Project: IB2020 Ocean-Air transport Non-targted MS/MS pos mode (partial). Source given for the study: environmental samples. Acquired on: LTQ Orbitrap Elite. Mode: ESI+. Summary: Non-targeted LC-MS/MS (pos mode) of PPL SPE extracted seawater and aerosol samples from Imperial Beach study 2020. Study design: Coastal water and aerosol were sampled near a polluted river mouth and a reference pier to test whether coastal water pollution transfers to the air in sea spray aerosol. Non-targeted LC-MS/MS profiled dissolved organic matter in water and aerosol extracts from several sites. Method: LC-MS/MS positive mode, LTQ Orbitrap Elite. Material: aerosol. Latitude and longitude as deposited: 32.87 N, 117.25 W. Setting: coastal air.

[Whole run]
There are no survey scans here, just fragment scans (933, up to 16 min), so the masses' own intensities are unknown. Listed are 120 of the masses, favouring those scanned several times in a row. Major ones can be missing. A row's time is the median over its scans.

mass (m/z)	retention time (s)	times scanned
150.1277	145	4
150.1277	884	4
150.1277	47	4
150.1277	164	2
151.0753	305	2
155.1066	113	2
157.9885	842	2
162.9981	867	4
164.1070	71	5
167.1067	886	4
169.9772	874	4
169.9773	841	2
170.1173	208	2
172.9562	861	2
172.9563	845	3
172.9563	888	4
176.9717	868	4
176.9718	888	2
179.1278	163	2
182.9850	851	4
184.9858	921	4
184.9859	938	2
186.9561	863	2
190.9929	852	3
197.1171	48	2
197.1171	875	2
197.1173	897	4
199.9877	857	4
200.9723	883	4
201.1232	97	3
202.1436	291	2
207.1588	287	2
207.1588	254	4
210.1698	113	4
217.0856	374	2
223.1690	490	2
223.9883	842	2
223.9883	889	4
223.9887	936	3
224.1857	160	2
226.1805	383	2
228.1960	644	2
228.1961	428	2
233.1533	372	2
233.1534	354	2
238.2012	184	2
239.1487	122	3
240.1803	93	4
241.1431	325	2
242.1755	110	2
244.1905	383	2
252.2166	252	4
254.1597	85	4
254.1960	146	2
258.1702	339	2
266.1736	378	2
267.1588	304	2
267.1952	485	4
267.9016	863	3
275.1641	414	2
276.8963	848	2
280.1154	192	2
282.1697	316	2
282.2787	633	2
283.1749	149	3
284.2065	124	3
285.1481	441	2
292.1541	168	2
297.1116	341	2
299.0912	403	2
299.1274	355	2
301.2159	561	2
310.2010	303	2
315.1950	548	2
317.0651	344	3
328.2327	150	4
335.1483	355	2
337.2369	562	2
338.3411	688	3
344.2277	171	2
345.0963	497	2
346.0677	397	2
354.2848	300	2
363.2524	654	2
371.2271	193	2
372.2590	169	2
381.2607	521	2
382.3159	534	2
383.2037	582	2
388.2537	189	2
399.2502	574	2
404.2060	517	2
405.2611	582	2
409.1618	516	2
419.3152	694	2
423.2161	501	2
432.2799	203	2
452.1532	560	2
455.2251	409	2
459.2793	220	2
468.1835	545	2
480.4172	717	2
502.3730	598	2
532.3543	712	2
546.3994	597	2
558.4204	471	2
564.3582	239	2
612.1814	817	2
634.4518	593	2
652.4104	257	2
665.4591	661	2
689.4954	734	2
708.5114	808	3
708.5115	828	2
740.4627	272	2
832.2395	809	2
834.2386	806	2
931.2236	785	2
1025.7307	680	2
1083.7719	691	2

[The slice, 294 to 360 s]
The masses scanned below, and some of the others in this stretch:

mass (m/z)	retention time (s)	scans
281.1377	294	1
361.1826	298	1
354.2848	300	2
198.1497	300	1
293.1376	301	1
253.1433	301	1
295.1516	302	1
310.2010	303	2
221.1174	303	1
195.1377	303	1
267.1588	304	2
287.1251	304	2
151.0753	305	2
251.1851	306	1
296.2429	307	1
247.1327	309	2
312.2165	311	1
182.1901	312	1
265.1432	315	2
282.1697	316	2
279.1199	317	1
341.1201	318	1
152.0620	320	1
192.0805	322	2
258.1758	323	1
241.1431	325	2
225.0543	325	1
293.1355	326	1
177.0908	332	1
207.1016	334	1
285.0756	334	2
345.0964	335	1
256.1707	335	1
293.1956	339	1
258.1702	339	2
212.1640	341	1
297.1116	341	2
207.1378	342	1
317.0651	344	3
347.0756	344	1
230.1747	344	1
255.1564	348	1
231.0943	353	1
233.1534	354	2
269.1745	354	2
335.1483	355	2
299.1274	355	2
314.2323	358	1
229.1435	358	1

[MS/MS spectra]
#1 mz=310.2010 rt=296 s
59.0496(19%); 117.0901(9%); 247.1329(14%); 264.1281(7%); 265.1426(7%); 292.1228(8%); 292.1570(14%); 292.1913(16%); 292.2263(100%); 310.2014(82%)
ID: Likely formula C17H27NO4 ([M+H]+, ion C17H28NO4+).

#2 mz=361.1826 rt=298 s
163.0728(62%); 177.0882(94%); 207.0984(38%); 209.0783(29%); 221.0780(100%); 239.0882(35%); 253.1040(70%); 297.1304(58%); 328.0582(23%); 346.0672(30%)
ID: No annotation.

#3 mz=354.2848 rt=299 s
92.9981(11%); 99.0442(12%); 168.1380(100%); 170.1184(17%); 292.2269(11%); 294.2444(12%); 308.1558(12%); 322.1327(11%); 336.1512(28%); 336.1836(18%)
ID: The ion is C17H40NO6+. A better scan would help confirm this.

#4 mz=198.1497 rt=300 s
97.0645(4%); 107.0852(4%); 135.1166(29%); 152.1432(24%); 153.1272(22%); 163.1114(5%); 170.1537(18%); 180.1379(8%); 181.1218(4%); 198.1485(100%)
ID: Mass differences fit CO to 170.1537, H2O + NH3 to 163.1114, CH3NO to 153.1272, CH2O2 to 152.1432. Small ions: 170.1537 C10H20NO+, 153.1272 C10H17O+, 152.1432 C10H18N+, 135.1166 C10H15+, 107.0852 C8H11+, 97.0645 C6H9O+.

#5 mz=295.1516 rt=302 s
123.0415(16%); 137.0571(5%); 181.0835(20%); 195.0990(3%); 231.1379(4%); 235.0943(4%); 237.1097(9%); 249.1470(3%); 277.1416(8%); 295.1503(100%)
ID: Best ion formula, uncertain: C14H24NaO5+. A better scan would help confirm this.
Peak assignments:
123.0415 = C5H8NaO2+
137.0571 = C6H10NaO2+
181.0835 = C8H14NaO3+
195.0990 = C9H16NaO3+
235.0943 = C11H16NaO4+
237.1097 = C11H18NaO4+
277.1416 = C14H22NaO4+
295.1503 = C14H24NaO5+ (precursor)

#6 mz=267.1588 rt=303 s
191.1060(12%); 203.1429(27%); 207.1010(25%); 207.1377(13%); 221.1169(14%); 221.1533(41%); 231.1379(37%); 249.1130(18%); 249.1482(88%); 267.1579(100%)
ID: The ion is C15H23O4+.
Peak assignments:
191.1060 = C12H15O2+
203.1429 = C14H19O+
207.1010 = C12H15O3+
207.1377 = C13H19O2+
221.1169 = C13H17O3+
221.1533 = C14H21O2+
231.1379 = C15H19O2+
249.1482 = C15H21O3+
267.1579 = C15H23O4+ (precursor)

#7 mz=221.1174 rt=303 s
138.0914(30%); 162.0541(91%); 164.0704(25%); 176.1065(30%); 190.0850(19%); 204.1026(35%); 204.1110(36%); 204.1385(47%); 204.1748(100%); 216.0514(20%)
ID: Unassigned.

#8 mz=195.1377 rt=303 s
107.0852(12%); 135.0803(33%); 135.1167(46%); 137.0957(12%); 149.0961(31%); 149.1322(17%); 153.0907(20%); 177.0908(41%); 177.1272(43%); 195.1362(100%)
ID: The ion is C12H19O2+.
Peak assignments:
107.0852 = C8H11+
135.0803 = C9H11O+
135.1167 = C10H15+
137.0957 = C9H13O+
149.0961 = C10H13O+
149.1322 = C11H17+
153.0907 = C9H13O2+
177.1272 = C12H17O+
195.1362 = C12H19O2+ (precursor)

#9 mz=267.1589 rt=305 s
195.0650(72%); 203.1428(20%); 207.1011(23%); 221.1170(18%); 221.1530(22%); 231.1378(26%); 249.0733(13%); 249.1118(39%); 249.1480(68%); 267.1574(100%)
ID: Likely formula C15H22O4 ([M+H]+, ion C15H23O4+).
Peak assignments:
195.0650 = C10H11O4+
203.1428 = C14H19O+
207.1011 = C12H15O3+
221.1170 = C13H17O3+
221.1530 = C14H21O2+
231.1378 = C15H19O2+
249.1480 = C15H21O3+
267.1574 = C15H23O4+ (precursor)
Ranked candidates for C15H22O4 [M+H]+:
0.21 CC1=COC2OC3(C)CCC4C(C)CCC1C24OO3
0.03 Deoxyartemisinin, CC1CCC2C(C)C(=O)OC3OC4(C)CCC1C32O4
0.76 not listed

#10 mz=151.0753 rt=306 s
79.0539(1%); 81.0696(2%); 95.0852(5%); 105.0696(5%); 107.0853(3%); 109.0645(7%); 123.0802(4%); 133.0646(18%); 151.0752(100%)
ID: The ion is C9H11O2+.
Peak assignments:
79.0539 = C6H7+
81.0696 = C6H9+
95.0852 = C7H11+
105.0696 = C8H9+
107.0853 = C8H11+
109.0645 = C7H9O+
123.0802 = C8H11O+
133.0646 = C9H9O+
151.0752 = C9H11O2+ (precursor)

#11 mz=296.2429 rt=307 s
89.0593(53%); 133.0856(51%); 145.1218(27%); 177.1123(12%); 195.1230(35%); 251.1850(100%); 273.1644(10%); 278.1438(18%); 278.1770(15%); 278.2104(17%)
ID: Likely formula C14H30O5 ([M+NH4]+, ion C14H34NO5+).
Peak assignments:
89.0593 = C4H9O2+
133.0856 = C6H13O3+
145.1218 = C8H17O2+
195.1230 = C8H19O5+
251.1850 = C12H27O5+
Ranked candidates for C14H30O5 [M+NH4]+:
0.36 1-[2-[2-[2-(2-ethoxyethoxy)ethoxy]ethoxy]ethoxy]butane, CCCCOCCOCCOCCOCCOCC
0.64 not listed

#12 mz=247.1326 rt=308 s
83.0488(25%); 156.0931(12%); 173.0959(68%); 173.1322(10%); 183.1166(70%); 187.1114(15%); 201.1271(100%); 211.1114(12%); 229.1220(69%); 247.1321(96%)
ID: The ion is C15H19O3+. Class: Prenol lipids.
Peak assignments:
83.0488 = C5H7O+
156.0931 = C12H12+•
173.0959 = C12H13O+
173.1322 = C13H17+
183.1166 = C14H15+
187.1114 = C13H15O+
201.1271 = C14H17O+
211.1114 = C15H15O+
229.1220 = C15H17O2+
247.1321 = C15H19O3+ (precursor)

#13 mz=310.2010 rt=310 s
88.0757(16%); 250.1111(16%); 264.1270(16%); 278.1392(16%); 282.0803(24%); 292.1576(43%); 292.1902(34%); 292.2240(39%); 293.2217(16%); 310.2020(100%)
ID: Best ion formula, uncertain: C17H28NO4+.

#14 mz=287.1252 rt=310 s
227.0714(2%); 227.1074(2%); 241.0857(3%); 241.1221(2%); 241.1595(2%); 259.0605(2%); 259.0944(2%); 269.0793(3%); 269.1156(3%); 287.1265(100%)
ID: The ion is C15H20NaO4+. This ion alone may not settle the call.

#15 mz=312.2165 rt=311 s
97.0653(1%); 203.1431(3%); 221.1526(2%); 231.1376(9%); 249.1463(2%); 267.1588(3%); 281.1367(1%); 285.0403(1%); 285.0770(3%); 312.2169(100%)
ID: Likely formula C17H26O4 ([M+NH4]+, ion C17H30NO4+).
Peak assignments:
97.0653 = C6H9O+
203.1431 = C14H19O+
221.1526 = C14H21O2+
231.1376 = C15H19O2+
267.1588 = C15H23O4+
312.2169 = C17H30NO4+ (precursor)

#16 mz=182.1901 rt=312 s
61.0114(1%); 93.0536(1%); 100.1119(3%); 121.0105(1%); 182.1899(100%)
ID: The ion is C12H24N+.
Peak assignments:
100.1119 = C6H14N+
182.1899 = C12H24N+ (precursor)

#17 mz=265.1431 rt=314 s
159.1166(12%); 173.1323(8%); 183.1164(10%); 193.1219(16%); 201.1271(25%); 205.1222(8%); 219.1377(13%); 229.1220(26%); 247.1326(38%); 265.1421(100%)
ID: The ion is C15H21O4+.
Peak assignments:
159.1166 = C12H15+
173.1323 = C13H17+
183.1164 = C14H15+
193.1219 = C12H17O2+
201.1271 = C14H17O+
205.1222 = C13H17O2+
219.1377 = C14H19O2+
229.1220 = C15H17O2+
247.1326 = C15H19O3+
265.1421 = C15H21O4+ (precursor)

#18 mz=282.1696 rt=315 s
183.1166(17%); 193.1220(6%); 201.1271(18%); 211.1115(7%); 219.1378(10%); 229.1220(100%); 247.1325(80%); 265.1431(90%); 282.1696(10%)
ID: Likely formula C15H20O4 ([M+NH4]+, ion C15H24NO4+). Class: Prenol lipids.
Peak assignments:
183.1166 = C14H15+
193.1220 = C12H17O2+
201.1271 = C14H17O+
211.1115 = C15H15O+
219.1378 = C14H19O2+
229.1220 = C15H17O2+
247.1325 = C15H19O3+
265.1431 = C15H21O4+
282.1696 = C15H24NO4+ (precursor)

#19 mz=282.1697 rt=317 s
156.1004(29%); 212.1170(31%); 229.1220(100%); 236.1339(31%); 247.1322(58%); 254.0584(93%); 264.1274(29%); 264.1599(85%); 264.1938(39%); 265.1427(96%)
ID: Mass differences fit NH3 to 265.1427, H2O to 264.1599, H2O + NH3 to 247.1322.

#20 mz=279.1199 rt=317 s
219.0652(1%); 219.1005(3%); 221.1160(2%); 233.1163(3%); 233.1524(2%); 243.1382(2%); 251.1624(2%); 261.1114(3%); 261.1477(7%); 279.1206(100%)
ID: The ion is C13H20NaO5+. This ion alone may not settle the call.

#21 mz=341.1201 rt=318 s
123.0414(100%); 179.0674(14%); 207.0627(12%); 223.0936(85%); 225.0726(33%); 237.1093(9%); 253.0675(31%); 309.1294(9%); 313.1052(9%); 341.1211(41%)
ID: Likely formula C14H22O8 ([M+Na]+, ion C14H22NaO8+).
Peak assignments:
123.0414 = C5H8NaO2+
179.0674 = C8H12NaO3+
207.0627 = C9H12NaO4+
223.0936 = C10H16NaO4+
225.0726 = C9H14NaO5+
237.1093 = C11H18NaO4+
253.0675 = C10H14NaO6+
341.1211 = C14H22NaO8+ (precursor)

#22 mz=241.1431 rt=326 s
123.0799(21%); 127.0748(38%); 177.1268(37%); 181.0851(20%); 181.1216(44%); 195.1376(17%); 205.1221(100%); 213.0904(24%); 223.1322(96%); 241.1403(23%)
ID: Likely formula C13H20O4 ([M+H]+, ion C13H21O4+).
Peak assignments:
123.0799 = C8H11O+
127.0748 = C7H11O2+
177.1268 = C12H17O+
181.0851 = C10H13O3+
181.1216 = C11H17O2+
195.1376 = C12H19O2+
205.1221 = C13H17O2+
223.1322 = C13H19O3+
241.1403 = C13H21O4+ (precursor)

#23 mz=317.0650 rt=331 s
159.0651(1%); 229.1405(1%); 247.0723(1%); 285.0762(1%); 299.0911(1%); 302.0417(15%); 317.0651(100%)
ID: The ion is C16H13O7+. Class: Flavonoids.
Peak assignments:
302.0417 = C15H10O7+•
317.0651 = C16H13O7+ (precursor)

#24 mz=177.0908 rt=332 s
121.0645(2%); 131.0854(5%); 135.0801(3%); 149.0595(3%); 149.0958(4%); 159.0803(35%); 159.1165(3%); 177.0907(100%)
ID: Likely formula C11H12O2 ([M+H]+, ion C11H13O2+).
Peak assignments:
121.0645 = C8H9O+
131.0854 = C10H11+
135.0801 = C9H11O+
149.0595 = C9H9O2+
149.0958 = C10H13O+
159.0803 = C11H11O+
177.0907 = C11H13O2+ (precursor)

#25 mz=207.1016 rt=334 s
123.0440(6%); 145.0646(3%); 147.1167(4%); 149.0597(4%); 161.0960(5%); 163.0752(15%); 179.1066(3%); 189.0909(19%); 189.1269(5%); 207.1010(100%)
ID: The ion is C12H15O3+.
Peak assignments:
123.0440 = C7H7O2+
145.0646 = C10H9O+
149.0597 = C9H9O2+
161.0960 = C11H13O+
163.0752 = C10H11O2+
179.1066 = C11H15O2+
189.0909 = C12H13O2+
207.1010 = C12H15O3+ (precursor)

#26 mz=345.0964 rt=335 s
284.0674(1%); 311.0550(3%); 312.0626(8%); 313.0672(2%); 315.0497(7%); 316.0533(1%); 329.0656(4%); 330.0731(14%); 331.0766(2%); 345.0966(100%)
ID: [M+H]+ of C18H16O7: santin, COc1ccc(-c2oc3cc(O)c(OC)c(O)c3c(=O)c2OC)cc1, or an isomer much like it. Class: Flavonoids.
Peak assignments:
311.0550 = C17H11O6+
312.0626 = C17H12O6+•
315.0497 = C16H11O7+
329.0656 = C17H13O7+
330.0731 = C17H14O7+•
345.0966 = C18H17O7+ (precursor)
Ranked candidates for C18H16O7 [M+H]+:
0.43 santin, COc1ccc(-c2oc3cc(O)c(OC)c(O)c3c(=O)c2OC)cc1
0.57 not listed

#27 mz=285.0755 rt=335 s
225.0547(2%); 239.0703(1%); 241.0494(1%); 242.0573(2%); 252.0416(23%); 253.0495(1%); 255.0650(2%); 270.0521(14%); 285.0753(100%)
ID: Likely formula C16H12O5 ([M+H]+, ion C16H13O5+).
Peak assignments:
225.0547 = C14H9O3+
239.0703 = C15H11O3+
241.0494 = C14H9O4+
252.0416 = C15H8O4+•
253.0495 = C15H9O4+
255.0650 = C15H11O4+
270.0521 = C15H10O5+•
285.0753 = C16H13O5+ (precursor)

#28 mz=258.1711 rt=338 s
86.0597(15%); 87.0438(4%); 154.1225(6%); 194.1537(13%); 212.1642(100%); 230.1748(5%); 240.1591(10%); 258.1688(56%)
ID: Small ions: 154.1225 C9H16NO+, 86.0597 C4H8NO+.

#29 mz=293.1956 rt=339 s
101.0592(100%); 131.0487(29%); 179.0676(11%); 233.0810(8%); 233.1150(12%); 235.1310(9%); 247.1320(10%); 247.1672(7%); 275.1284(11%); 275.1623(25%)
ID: The ion is C14H29O6+.
Peak assignments:
101.0592 = C5H9O2+
131.0487 = C9H7O+

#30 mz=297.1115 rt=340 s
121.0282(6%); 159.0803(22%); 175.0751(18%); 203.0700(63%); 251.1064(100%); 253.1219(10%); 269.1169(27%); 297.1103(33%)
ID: The ion is C18H17O4+.
Peak assignments:
121.0282 = C7H5O2+
159.0803 = C11H11O+
175.0751 = C11H11O2+
203.0700 = C12H11O3+
251.1064 = C17H15O2+
253.1219 = C17H17O2+
269.1169 = C17H17O3+
297.1103 = C18H17O4+ (precursor)

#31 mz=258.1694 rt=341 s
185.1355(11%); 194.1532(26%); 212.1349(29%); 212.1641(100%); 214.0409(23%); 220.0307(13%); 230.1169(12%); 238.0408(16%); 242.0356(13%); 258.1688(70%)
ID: Best ion formula, uncertain: C13H24NO4+.
Peak assignments:
194.1532 = C12H20NO+
212.1641 = C12H22NO2+
258.1688 = C13H24NO4+ (precursor)

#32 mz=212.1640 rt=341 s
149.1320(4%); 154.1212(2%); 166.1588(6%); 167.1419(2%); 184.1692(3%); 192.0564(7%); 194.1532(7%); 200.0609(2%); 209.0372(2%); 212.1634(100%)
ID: Best ion formula, uncertain: C12H22NO2+.
Peak assignments:
149.1320 = C11H17+
166.1588 = C11H20N+
167.1419 = C11H19O+
184.1692 = C11H22NO+
194.1532 = C12H20NO+
212.1634 = C12H22NO2+ (precursor)

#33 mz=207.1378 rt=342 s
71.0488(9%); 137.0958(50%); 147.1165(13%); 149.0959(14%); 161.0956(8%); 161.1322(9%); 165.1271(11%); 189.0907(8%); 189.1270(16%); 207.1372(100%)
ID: The ion is C13H19O2+.
Peak assignments:
71.0488 = C4H7O+
137.0958 = C9H13O+
147.1165 = C11H15+
149.0959 = C10H13O+
161.0956 = C11H13O+
161.1322 = C12H17+
165.1271 = C11H17O+
189.1270 = C13H17O+
207.1372 = C13H19O2+ (precursor)

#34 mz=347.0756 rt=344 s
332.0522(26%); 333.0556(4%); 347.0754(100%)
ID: Best ion formula, uncertain: C17H15O8+.
Peak assignments:
332.0522 = C16H12O8+•
347.0754 = C17H15O8+ (precursor)

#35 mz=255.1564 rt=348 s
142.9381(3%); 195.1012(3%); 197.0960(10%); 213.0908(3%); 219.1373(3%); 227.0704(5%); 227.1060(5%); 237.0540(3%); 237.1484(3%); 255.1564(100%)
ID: Best ion formula, uncertain: C12H24NaO4+. The call may need more than this one scan.

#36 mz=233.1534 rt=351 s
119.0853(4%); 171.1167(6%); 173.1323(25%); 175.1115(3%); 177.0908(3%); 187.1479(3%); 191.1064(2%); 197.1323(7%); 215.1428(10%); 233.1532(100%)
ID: The ion is C15H21O2+.
Peak assignments:
119.0853 = C9H11+
171.1167 = C13H15+
173.1323 = C13H17+
175.1115 = C12H15O+
177.0908 = C11H13O2+
187.1479 = C14H19+
191.1064 = C12H15O2+
197.1323 = C15H17+
215.1428 = C15H19O+
233.1532 = C15H21O2+ (precursor)

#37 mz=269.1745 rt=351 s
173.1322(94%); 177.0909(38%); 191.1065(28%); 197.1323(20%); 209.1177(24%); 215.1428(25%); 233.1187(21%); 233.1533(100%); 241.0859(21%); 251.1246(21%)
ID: Likely formula C15H24O4 ([M+H]+, ion C15H25O4+).
Peak assignments:
173.1322 = C13H17+
191.1065 = C12H15O2+
197.1323 = C15H17+
209.1177 = C12H17O3+
215.1428 = C15H19O+
233.1533 = C15H21O2+

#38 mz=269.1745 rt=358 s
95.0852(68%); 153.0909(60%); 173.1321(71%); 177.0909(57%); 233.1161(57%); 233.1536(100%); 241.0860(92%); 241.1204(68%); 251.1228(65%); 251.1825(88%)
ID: Likely formula C15H24O4 ([M+H]+, ion C15H25O4+).

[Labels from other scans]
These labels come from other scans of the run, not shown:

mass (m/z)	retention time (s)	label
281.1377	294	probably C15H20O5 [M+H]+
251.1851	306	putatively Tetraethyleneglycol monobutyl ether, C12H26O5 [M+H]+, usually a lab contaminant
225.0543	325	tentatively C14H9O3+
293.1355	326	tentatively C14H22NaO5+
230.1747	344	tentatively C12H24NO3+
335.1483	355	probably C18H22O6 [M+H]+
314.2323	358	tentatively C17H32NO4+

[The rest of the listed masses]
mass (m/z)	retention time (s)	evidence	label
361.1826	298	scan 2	no label
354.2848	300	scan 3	probably C17H40NO6+
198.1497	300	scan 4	no label
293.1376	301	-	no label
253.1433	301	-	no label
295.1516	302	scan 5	tentatively C14H24NaO5+
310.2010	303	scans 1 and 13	probably C17H27NO4 [M+H]+
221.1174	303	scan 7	no label
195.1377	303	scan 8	C12H19O2+
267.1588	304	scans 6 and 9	probably C15H22O4 [M+H]+
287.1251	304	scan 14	probably C15H20NaO4+
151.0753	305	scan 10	C9H11O2+
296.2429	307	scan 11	probably C14H30O5 [M+NH4]+
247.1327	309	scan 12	C15H19O3+
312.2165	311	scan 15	probably C17H26O4 [M+NH4]+
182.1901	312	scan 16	C12H24N+
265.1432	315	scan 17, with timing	probably [M+H]+ of the molecule that gives 282.1697 (C15H20O4)
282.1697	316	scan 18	probably C15H20O4 [M+NH4]+
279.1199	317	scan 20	probably C13H20NaO5+
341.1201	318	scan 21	probably C14H22O8 [M+Na]+
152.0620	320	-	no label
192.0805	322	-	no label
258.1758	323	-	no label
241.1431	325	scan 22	probably C13H20O4 [M+H]+
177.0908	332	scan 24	probably C11H12O2 [M+H]+
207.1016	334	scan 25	C12H15O3+
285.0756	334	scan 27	probably C16H12O5 [M+H]+
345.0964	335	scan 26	santin or an isomer, C18H16O7 [M+H]+
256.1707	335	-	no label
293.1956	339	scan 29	C14H29O6+
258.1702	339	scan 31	tentatively C13H24NO4+
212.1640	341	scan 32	tentatively C12H22NO2+
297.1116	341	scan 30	C18H17O4+
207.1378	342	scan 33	C13H19O2+
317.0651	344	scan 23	C16H13O7+
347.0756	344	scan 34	tentatively C17H15O8+
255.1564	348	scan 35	tentatively C12H24NaO4+
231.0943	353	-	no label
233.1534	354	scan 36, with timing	probably [M+H-2H2O]+ of the molecule that gives 269.1745 (C15H24O4)
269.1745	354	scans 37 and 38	probably C15H24O4 [M+H]+
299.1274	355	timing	probably [M+H-2H2O]+ of the molecule that gives 335.1483 (C18H22O6)
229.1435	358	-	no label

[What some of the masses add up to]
- At 316 s, 2 masses probably come from one molecule, C15H20O4: 282.1697 [M+NH4]+ and 265.1432 [M+H]+.
- At 354 s, 2 masses probably come from one molecule, C15H24O4: 269.1745 [M+H]+ and 233.1534 [M+H-2H2O]+.
- At 355 s, 2 masses probably come from one molecule, C18H22O6: 335.1483 [M+H]+ and 299.1274 [M+H-2H2O]+.